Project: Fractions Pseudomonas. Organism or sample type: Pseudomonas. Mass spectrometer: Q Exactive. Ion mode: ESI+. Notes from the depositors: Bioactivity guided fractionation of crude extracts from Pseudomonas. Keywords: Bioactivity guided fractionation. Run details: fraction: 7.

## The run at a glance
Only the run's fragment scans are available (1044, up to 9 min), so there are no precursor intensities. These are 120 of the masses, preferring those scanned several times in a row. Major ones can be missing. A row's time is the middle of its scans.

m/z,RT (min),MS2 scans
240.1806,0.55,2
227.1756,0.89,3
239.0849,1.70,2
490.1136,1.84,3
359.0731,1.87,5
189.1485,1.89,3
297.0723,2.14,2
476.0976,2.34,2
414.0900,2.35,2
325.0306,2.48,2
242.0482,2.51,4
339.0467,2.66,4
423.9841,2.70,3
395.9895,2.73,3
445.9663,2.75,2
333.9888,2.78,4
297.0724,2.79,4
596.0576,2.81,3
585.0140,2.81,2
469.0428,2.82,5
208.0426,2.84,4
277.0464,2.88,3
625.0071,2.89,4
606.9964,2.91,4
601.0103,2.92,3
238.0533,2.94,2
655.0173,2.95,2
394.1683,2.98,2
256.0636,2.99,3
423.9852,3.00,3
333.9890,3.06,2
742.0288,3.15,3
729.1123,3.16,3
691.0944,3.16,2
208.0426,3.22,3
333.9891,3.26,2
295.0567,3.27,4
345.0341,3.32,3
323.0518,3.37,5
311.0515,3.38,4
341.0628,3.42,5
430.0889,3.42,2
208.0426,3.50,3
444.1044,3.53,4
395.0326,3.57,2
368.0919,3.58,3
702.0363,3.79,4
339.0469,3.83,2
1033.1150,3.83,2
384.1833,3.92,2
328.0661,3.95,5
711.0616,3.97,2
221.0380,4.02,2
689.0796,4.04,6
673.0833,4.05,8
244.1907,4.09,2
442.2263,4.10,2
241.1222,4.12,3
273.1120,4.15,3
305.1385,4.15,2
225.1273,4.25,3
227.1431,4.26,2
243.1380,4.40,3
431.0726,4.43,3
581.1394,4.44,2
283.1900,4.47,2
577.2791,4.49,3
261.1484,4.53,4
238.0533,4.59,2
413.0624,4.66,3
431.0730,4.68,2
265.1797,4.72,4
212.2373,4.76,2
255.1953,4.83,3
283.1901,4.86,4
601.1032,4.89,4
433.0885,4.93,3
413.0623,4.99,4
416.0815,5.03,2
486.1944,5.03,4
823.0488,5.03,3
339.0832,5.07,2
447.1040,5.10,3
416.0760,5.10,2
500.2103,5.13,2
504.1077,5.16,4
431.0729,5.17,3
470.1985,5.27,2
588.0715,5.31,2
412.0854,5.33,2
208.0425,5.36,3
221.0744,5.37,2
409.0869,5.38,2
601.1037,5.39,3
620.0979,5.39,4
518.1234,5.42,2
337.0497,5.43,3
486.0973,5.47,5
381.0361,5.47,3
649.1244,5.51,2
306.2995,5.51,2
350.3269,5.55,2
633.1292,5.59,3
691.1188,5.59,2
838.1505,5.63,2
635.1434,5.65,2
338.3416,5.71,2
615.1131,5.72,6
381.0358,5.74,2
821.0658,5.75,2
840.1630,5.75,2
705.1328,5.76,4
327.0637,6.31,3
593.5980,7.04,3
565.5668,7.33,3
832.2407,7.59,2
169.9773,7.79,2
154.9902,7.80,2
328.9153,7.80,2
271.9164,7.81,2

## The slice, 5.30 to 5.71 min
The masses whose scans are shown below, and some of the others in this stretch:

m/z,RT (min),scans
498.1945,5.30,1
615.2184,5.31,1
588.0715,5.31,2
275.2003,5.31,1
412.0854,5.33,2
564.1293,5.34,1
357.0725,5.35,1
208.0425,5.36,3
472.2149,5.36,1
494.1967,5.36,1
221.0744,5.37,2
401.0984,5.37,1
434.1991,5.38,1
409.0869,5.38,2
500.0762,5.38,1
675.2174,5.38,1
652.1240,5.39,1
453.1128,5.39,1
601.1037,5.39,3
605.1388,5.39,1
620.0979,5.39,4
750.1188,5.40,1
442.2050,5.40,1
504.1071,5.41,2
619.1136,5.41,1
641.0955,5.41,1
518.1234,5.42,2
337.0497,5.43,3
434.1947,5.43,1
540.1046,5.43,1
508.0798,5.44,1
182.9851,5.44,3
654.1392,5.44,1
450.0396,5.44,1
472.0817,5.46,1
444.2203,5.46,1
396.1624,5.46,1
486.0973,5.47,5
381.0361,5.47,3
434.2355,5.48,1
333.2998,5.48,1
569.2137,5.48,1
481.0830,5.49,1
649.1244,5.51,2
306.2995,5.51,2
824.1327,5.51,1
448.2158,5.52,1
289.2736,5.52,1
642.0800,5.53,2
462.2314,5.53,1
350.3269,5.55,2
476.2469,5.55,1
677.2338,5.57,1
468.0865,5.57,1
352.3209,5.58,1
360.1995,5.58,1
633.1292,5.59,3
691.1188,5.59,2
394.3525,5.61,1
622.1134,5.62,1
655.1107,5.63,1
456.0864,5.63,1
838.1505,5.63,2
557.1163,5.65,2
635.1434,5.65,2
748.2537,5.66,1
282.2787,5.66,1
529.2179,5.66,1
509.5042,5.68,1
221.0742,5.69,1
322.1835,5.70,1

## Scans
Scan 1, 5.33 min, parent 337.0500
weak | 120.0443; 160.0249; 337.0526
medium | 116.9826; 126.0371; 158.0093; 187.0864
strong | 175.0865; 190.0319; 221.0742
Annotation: Tentative formulas, best first: C14H13N2O6S+, score 0.08.

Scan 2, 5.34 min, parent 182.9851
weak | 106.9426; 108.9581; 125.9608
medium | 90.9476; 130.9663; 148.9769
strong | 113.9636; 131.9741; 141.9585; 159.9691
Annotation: Likely inorganic or metal-containing ion.

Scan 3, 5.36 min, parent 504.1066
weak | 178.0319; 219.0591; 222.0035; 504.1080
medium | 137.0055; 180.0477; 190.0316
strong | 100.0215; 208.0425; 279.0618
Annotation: Ion C23H26N3O4S3+, likely [M+H]+ of C23H25N3O4S3; structure open.
Peak assignments: m/z 100.0215 C4H6NS+ | m/z 137.0055 C7H5OS+ | m/z 180.0477 C9H10NOS+ | m/z 190.0316 C10H8NOS+ | m/z 208.0425 C10H10NO2S+ | m/z 219.0591 C11H11N2OS+ | m/z 279.0618 C13H15N2OS2+ | m/z 504.1080 C23H26N3O4S3+ precursor

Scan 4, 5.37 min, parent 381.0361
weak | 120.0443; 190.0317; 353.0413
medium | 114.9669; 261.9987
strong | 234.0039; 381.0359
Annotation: Best ion formula, uncertain: C19H13N2O3S2+.
Peak assignments: m/z 114.9669 C4H3S2+ | m/z 234.0039 C11H8NOS2+ | m/z 261.9987 C12H8NO2S2+ | m/z 381.0359 C19H13N2O3S2+ precursor

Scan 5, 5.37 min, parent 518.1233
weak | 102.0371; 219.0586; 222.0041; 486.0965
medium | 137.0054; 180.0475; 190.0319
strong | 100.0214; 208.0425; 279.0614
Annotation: Tentative formulas, best first: C23H24N3O9S+, score 0.18; C26H25NNaO7S+, score 0.09.

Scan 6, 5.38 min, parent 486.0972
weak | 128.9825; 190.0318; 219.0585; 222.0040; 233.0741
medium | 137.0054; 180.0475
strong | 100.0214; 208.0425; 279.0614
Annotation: Elutes with scan 3, and together they fit one molecule, C23H25N3O4S3, as [M+H]+ there and [M+H-H2O]+ here. That would make the ion C23H24N3O3S3+.
Peak assignments: m/z 100.0214 C4H6NS+ | m/z 137.0054 C7H5OS+ | m/z 180.0475 C9H10NOS+ | m/z 190.0318 C10H8NOS+ | m/z 208.0425 C10H10NO2S+ | m/z 219.0585 C11H11N2OS+ | m/z 279.0614 C13H15N2OS2+

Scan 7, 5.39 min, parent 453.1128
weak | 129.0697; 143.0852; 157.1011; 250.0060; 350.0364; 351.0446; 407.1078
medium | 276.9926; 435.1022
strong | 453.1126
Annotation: Best ion formula, uncertain: C25H23Cl2N2O2+. This ion alone may not settle the call.
Peak assignments: m/z 129.0697 C10H9+ | m/z 143.0852 C11H11+ | m/z 157.1011 C12H13+ | m/z 276.9926 C13H7Cl2N2O+ | m/z 351.0446 C20H13Cl2N2+ | m/z 407.1078 C24H21Cl2N2+ (CH2O2 lost) | m/z 435.1022 C25H21Cl2N2O+ (H2O lost) | m/z 453.1126 C25H23Cl2N2O2+ precursor

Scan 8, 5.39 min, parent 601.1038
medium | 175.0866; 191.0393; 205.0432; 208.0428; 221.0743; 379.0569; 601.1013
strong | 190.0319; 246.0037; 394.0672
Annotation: Best ion formula, uncertain: C30H25N4O4S3+.
Peak assignments: m/z 175.0866 C10H11N2O+ | m/z 190.0319 C10H8NOS+ | m/z 191.0393 C8H7N4S+ | m/z 205.0432 C10H9N2OS+ | m/z 208.0428 C10H10NO2S+ | m/z 221.0743 C11H13N2OS+ | m/z 246.0037 C12H8NOS2+ | m/z 601.1013 C30H25N4O4S3+ precursor

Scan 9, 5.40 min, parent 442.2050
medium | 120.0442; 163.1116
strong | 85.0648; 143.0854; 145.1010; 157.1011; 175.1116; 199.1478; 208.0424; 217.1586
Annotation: Best ion formula, uncertain: C25H32NO4S+. This ion alone may not settle the call.
Peak assignments: m/z 85.0648 C5H9O+ | m/z 120.0442 C7H6NO+ | m/z 143.0854 C11H11+ | m/z 145.1010 C11H13+ | m/z 157.1011 C12H13+ | m/z 163.1116 C11H15O+ | m/z 175.1116 C12H15O+ | m/z 199.1478 C15H19+ | m/z 208.0424 C10H10NO2S+ | m/z 217.1586 C15H21O+

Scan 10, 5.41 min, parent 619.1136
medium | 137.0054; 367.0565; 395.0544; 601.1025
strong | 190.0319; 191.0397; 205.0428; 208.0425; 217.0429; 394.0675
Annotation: Best ion formula, uncertain: C30H27N4O5S3+. This ion alone may not settle the call.
Peak assignments: m/z 137.0054 C7H5OS+ | m/z 190.0319 C10H8NOS+ | m/z 191.0397 C10H9NOS+• | m/z 205.0428 C10H9N2OS+ | m/z 208.0425 C10H10NO2S+ | m/z 601.1025 C30H25N4O4S3+ (H2O lost)

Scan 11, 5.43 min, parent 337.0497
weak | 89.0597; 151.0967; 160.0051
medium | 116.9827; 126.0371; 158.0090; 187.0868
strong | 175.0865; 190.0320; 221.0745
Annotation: Tentative formulas, best first: C14H13N2O6S+, score 0.13.

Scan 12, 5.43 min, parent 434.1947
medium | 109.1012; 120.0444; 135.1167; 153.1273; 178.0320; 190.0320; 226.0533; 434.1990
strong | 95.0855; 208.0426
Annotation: Small ions: 153.1273 C10H17O+, 135.1167 C10H15+, 109.1012 C8H13+, 95.0855 C7H11+. Tentative formulas, best first: C18H32N3O7S+, score 0.17.

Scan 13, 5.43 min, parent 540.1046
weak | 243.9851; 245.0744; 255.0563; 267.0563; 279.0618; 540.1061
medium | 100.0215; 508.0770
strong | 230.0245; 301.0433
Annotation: Tentative formulas, best first: C20H27KN3O10S+, score 0.12.

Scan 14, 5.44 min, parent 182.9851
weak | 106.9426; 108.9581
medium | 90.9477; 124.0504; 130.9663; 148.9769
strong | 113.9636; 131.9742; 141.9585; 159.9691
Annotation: Likely inorganic or metal-containing ion.

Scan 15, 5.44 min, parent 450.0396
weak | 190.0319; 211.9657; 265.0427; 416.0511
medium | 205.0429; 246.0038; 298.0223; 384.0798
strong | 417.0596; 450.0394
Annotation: Neutral losses: H2S to 416.0511. Tentative formulas, best first: C16H17N3NaO7S2+, score 0.15.

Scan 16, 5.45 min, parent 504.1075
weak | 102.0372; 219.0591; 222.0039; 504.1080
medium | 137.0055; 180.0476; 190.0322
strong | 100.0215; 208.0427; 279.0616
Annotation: Ion C23H26N3O4S3+, likely [M+H]+ of C23H25N3O4S3; structure open.
Peak assignments: m/z 100.0215 C4H6NS+ | m/z 137.0055 C7H5OS+ | m/z 180.0476 C9H10NOS+ | m/z 190.0322 C10H8NOS+ | m/z 208.0427 C10H10NO2S+ | m/z 279.0616 C13H15N2OS2+ | m/z 504.1080 C23H26N3O4S3+ precursor

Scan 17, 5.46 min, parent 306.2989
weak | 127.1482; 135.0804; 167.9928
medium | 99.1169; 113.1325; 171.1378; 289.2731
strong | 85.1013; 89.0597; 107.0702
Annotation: Ion C17H40NO3+, likely [M+NH4]+ of C17H36O3; structure open.
Possible structures for C17H36O3 [M+NH4]+ (probability): 0.16 2-(2-tridecoxyethoxy)ethanol, CCCCCCCCCCCCCOCCOCCO | 0.08 2-[2-(11-methyldodecoxy)ethoxy]ethanol, CC(C)CCCCCCCCCCOCCOCCO | 0.03 CCC(C)CCCCCCCCCOCCOCCO (in silico) | 0.73 not listed
Peak assignments: m/z 85.1013 C6H13+ | m/z 99.1169 C7H15+ | m/z 107.0702 C4H11O3+ | m/z 113.1325 C8H17+ | m/z 289.2731 C17H37O3+ (NH3 lost)

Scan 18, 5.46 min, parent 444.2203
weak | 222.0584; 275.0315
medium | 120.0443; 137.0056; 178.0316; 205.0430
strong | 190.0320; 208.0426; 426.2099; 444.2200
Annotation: Ion C25H34NO4S+, likely [M+H]+ of C25H33NO4S; structure open.
Peak assignments: m/z 120.0443 C7H6NO+ | m/z 137.0056 C7H5OS+ | m/z 178.0316 C9H8NOS+ | m/z 190.0320 C10H8NOS+ | m/z 208.0426 C10H10NO2S+ | m/z 426.2099 C25H32NO3S+ (H2O lost) | m/z 444.2200 C25H34NO4S+ precursor

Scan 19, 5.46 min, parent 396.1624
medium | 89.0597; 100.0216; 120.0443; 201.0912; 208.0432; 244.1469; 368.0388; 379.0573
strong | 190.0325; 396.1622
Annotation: Best ion formula, uncertain: C23H26NO3S+.
Peak assignments: m/z 100.0216 C4H6NS+ | m/z 120.0443 C7H6NO+ | m/z 190.0325 C10H8NOS+ | m/z 201.0912 C13H13O2+ | m/z 208.0432 C10H10NO2S+ | m/z 244.1469 C16H20O2+• | m/z 396.1622 C23H26NO3S+ precursor

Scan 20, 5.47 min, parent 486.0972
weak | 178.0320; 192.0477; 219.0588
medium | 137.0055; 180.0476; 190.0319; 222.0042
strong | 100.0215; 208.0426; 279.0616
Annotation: Elutes with scan 3, and the two masses fit one molecule, C23H25N3O4S3, as [M+H]+ there and [M+H-H2O]+ here. So this ion is probably C23H24N3O3S3+.
Peak assignments: m/z 100.0215 C4H6NS+ | m/z 137.0055 C7H5OS+ | m/z 180.0476 C9H10NOS+ | m/z 190.0319 C10H8NOS+ | m/z 192.0477 C10H10NOS+ | m/z 208.0426 C10H10NO2S+ | m/z 222.0042 C10H8NOS2+ | m/z 279.0616 C13H15N2OS2+

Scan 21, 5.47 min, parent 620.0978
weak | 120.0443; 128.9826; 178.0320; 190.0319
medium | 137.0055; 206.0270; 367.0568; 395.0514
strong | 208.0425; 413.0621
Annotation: Best ion formula, uncertain: C30H26N3O6S3+.
Peak assignments: m/z 137.0055 C7H5OS+ | m/z 206.0270 C10H8NO2S+ | m/z 208.0425 C10H10NO2S+

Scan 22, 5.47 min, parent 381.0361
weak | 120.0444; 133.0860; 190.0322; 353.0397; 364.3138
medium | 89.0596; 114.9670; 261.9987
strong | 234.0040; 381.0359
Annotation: Best ion formula, uncertain: C19H13N2O3S2+.
Peak assignments: m/z 114.9670 C4H3S2+ | m/z 234.0040 C11H8NOS2+ | m/z 261.9987 C12H8NO2S2+ | m/z 381.0359 C19H13N2O3S2+ precursor

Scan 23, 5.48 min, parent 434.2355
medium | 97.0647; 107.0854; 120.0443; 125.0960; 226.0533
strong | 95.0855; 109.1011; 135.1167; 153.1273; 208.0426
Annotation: Ion C24H36NO4S+, likely [M+H]+ of C24H35NO4S; structure open.
Peak assignments: m/z 95.0855 C7H11+ | m/z 97.0647 C6H9O+ | m/z 107.0854 C8H11+ | m/z 109.1011 C8H13+ | m/z 120.0443 C7H6NO+ | m/z 125.0960 C8H13O+ | m/z 135.1167 C10H15+ | m/z 153.1273 C10H17O+ | m/z 208.0426 C10H10NO2S+ | m/z 226.0533 C10H12NO3S+

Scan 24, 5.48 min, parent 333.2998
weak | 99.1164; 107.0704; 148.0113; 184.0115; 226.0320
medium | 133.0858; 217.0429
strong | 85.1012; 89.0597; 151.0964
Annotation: Ion formula C19H41O4+; adduct and structure open.
Peak assignments: m/z 85.1012 C6H13+ | m/z 151.0964 C6H15O4+

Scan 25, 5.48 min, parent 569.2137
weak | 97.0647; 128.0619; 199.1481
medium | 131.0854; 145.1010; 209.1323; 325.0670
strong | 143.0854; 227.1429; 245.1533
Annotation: Small ions: 145.1010 C11H13+, 143.0854 C11H11+, 131.0854 C10H11+. Tentative formulas, best first: C32H34NaO8+, score 0.25; C29H33N2O10+, score 0.12.

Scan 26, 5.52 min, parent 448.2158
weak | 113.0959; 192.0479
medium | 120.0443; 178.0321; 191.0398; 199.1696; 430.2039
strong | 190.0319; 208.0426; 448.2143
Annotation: Neutral losses: H2O to 430.2039. Tentative formulas, best first: C24H34NO5S+, score 0.83. The first would be C24H33NO5S as [M+H]+. If C24H34NO5S+: assigned product ions: 430.2039 C24H32NO4S+, 208.0426 C10H10NO2S+, 199.1696 C12H23O2+, 190.0319 C10H8NOS+, 178.0321 C9H8NOS+, 120.0443 C7H6NO+.

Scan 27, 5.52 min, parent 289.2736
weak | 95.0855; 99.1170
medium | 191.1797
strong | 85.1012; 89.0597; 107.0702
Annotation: Appears at about the same time as scan 17, and the two masses fit one molecule, C17H36O3, as [M+NH4]+ there and [M+H]+ here. So this ion is probably C17H37O3+.
Possible structures for C17H36O3 [M+H]+ (probability): 0.10 2-(2-tridecoxyethoxy)ethanol, CCCCCCCCCCCCCOCCOCCO | 0.90 not listed
Peak assignments: m/z 85.1012 C6H13+ | m/z 95.0855 C7H11+ | m/z 107.0702 C4H11O3+ | m/z 191.1797 C14H23+

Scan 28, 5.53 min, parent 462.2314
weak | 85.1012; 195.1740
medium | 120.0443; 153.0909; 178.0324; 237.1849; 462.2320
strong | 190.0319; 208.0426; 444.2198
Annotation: Ion C25H36NO5S+, likely [M+H]+ of C25H35NO5S; structure open.
Peak assignments: m/z 120.0443 C7H6NO+ | m/z 153.0909 C9H13O2+ | m/z 178.0324 C9H8NOS+ | m/z 190.0319 C10H8NOS+ | m/z 208.0426 C10H10NO2S+ | m/z 237.1849 C15H25O2+ | m/z 444.2198 C25H34NO4S+ (H2O lost) | m/z 462.2320 C25H36NO5S+ precursor

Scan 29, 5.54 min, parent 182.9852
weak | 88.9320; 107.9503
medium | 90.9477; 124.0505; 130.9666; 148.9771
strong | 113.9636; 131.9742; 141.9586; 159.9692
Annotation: Likely inorganic or metal-containing ion.

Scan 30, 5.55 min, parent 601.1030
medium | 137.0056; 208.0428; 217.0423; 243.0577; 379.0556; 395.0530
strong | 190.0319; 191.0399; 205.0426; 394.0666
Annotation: Best ion formula, uncertain: C30H25N4O4S3+.
Peak assignments: m/z 137.0056 C7H5OS+ | m/z 190.0319 C10H8NOS+ | m/z 191.0399 C10H9NOS+• | m/z 205.0426 C10H9N2OS+ | m/z 208.0428 C10H10NO2S+

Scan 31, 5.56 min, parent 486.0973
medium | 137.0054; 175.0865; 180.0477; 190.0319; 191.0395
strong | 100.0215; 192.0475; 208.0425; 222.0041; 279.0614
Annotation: Appears at about the same time as scan 3, and the two masses fit one molecule, C23H25N3O4S3, as [M+H]+ there and [M+H-H2O]+ here. The ion is then C23H24N3O3S3+.
Peak assignments: m/z 100.0215 C4H6NS+ | m/z 137.0054 C7H5OS+ | m/z 175.0865 C10H11N2O+ | m/z 180.0477 C9H10NOS+ | m/z 190.0319 C10H8NOS+ | m/z 192.0475 C10H10NOS+ | m/z 208.0425 C10H10NO2S+ | m/z 222.0041 C10H8NOS2+ | m/z 279.0614 C13H15N2OS2+

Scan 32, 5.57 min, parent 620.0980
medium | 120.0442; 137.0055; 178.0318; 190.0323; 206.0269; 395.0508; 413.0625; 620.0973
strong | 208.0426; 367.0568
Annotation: Best ion formula, uncertain: C30H26N3O6S3+.
Peak assignments: m/z 120.0442 C7H6NO+ | m/z 137.0055 C7H5OS+ | m/z 178.0318 C9H8NOS+ | m/z 190.0323 C10H8NOS+ | m/z 206.0269 C10H8NO2S+ | m/z 208.0426 C10H10NO2S+ | m/z 620.0973 C30H26N3O6S3+ precursor

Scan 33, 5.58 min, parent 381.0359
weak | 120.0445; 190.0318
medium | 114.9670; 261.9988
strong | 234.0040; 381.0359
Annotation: Best ion formula, uncertain: C19H13N2O3S2+.
Peak assignments: m/z 114.9670 C4H3S2+ | m/z 234.0040 C11H8NOS2+ | m/z 261.9988 C12H8NO2S2+ | m/z 381.0359 C19H13N2O3S2+ precursor

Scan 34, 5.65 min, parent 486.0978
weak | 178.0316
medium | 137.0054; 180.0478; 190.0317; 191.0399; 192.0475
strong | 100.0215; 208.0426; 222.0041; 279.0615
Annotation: This mass peaks at the same time as that of scan 3, and the two masses fit one molecule, C23H25N3O4S3, as [M+H]+ there and [M+H-H2O]+ here. So this ion is probably C23H24N3O3S3+.
Peak assignments: m/z 100.0215 C4H6NS+ | m/z 137.0054 C7H5OS+ | m/z 180.0478 C9H10NOS+ | m/z 190.0317 C10H8NOS+ | m/z 192.0475 C10H10NOS+ | m/z 208.0426 C10H10NO2S+ | m/z 222.0041 C10H8NOS2+ | m/z 279.0615 C13H15N2OS2+

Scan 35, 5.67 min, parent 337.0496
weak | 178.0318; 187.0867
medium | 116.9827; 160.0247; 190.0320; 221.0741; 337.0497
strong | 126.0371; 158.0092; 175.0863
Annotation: Tentative formulas, best first: C14H13N2O6S+, score 0.48.

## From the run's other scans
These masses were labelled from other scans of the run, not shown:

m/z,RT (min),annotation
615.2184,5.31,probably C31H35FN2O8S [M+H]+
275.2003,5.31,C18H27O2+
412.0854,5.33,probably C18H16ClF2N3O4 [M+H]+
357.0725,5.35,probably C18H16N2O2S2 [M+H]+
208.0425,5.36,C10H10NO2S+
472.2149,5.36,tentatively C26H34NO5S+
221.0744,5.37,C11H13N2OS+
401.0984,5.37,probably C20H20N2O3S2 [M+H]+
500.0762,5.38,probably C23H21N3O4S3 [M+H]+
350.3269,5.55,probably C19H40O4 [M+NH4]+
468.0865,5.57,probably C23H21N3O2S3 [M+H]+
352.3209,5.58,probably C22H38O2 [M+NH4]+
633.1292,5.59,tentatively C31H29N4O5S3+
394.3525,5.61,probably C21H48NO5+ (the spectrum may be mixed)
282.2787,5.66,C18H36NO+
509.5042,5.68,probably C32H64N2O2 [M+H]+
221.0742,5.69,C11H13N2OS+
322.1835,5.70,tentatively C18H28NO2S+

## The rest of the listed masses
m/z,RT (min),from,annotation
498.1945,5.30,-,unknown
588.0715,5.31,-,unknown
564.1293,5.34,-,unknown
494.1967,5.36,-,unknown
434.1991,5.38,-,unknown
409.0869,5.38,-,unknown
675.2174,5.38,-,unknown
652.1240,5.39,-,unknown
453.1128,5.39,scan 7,tentatively C25H23Cl2N2O2+
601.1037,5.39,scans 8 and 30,tentatively C30H25N4O4S3+
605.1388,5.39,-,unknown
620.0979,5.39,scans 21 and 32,tentatively C30H26N3O6S3+
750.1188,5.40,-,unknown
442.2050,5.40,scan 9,tentatively C25H32NO4S+
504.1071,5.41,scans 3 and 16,probably C23H25N3O4S3 [M+H]+
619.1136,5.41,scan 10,tentatively C30H27N4O5S3+
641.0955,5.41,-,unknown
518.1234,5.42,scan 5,unknown
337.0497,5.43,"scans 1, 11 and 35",unknown
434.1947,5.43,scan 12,unknown
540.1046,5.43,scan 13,unknown
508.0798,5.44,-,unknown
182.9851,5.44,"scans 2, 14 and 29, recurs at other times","probably an inorganic or metal-containing ion (perhaps background, or a peak's tail)"
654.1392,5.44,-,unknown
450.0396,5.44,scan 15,unknown
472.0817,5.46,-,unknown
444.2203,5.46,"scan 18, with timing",probably [M+H-H2O]+ of the molecule that gives 462.2314 (C25H35NO5S)
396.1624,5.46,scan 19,tentatively C23H26NO3S+
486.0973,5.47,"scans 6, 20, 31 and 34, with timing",probably [M+H-H2O]+ of the molecule that gives 504.1071 (C23H25N3O4S3)
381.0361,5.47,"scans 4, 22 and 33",tentatively C19H13N2O3S2+
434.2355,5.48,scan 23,probably C24H35NO4S [M+H]+
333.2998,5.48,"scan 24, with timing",probably [M+H]+ of the molecule that gives 350.3269 (C19H40O4)
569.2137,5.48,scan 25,unknown
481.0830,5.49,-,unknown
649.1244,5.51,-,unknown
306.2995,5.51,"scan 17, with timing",probably [M+NH4]+ of the molecule that gives 289.2736 (C17H36O3)
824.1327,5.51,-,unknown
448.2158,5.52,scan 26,unknown
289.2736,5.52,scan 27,probably C17H36O3 [M+H]+
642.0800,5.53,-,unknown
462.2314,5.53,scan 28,probably C25H35NO5S [M+H]+
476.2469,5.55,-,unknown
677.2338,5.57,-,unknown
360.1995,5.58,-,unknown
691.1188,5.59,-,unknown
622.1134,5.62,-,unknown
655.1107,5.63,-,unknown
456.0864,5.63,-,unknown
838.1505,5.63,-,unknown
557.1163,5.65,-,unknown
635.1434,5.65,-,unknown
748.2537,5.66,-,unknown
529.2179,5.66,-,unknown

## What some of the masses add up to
- At 5.41 min, 2 masses probably come from one molecule, C23H25N3O4S3: 504.1071 [M+H]+ and 486.0973 [M+H-H2O]+.
- At 5.52 min, 2 masses probably come from one molecule, C17H36O3: 289.2736 [M+H]+ and 306.2995 [M+NH4]+.
- At 5.53 min, 2 masses probably come from one molecule, C25H35NO5S: 462.2314 [M+H]+ and 444.2203 [M+H-H2O]+.
- At 5.55 min, 2 masses probably come from one molecule, C19H40O4: 350.3269 [M+NH4]+ and 333.2998 [M+H]+.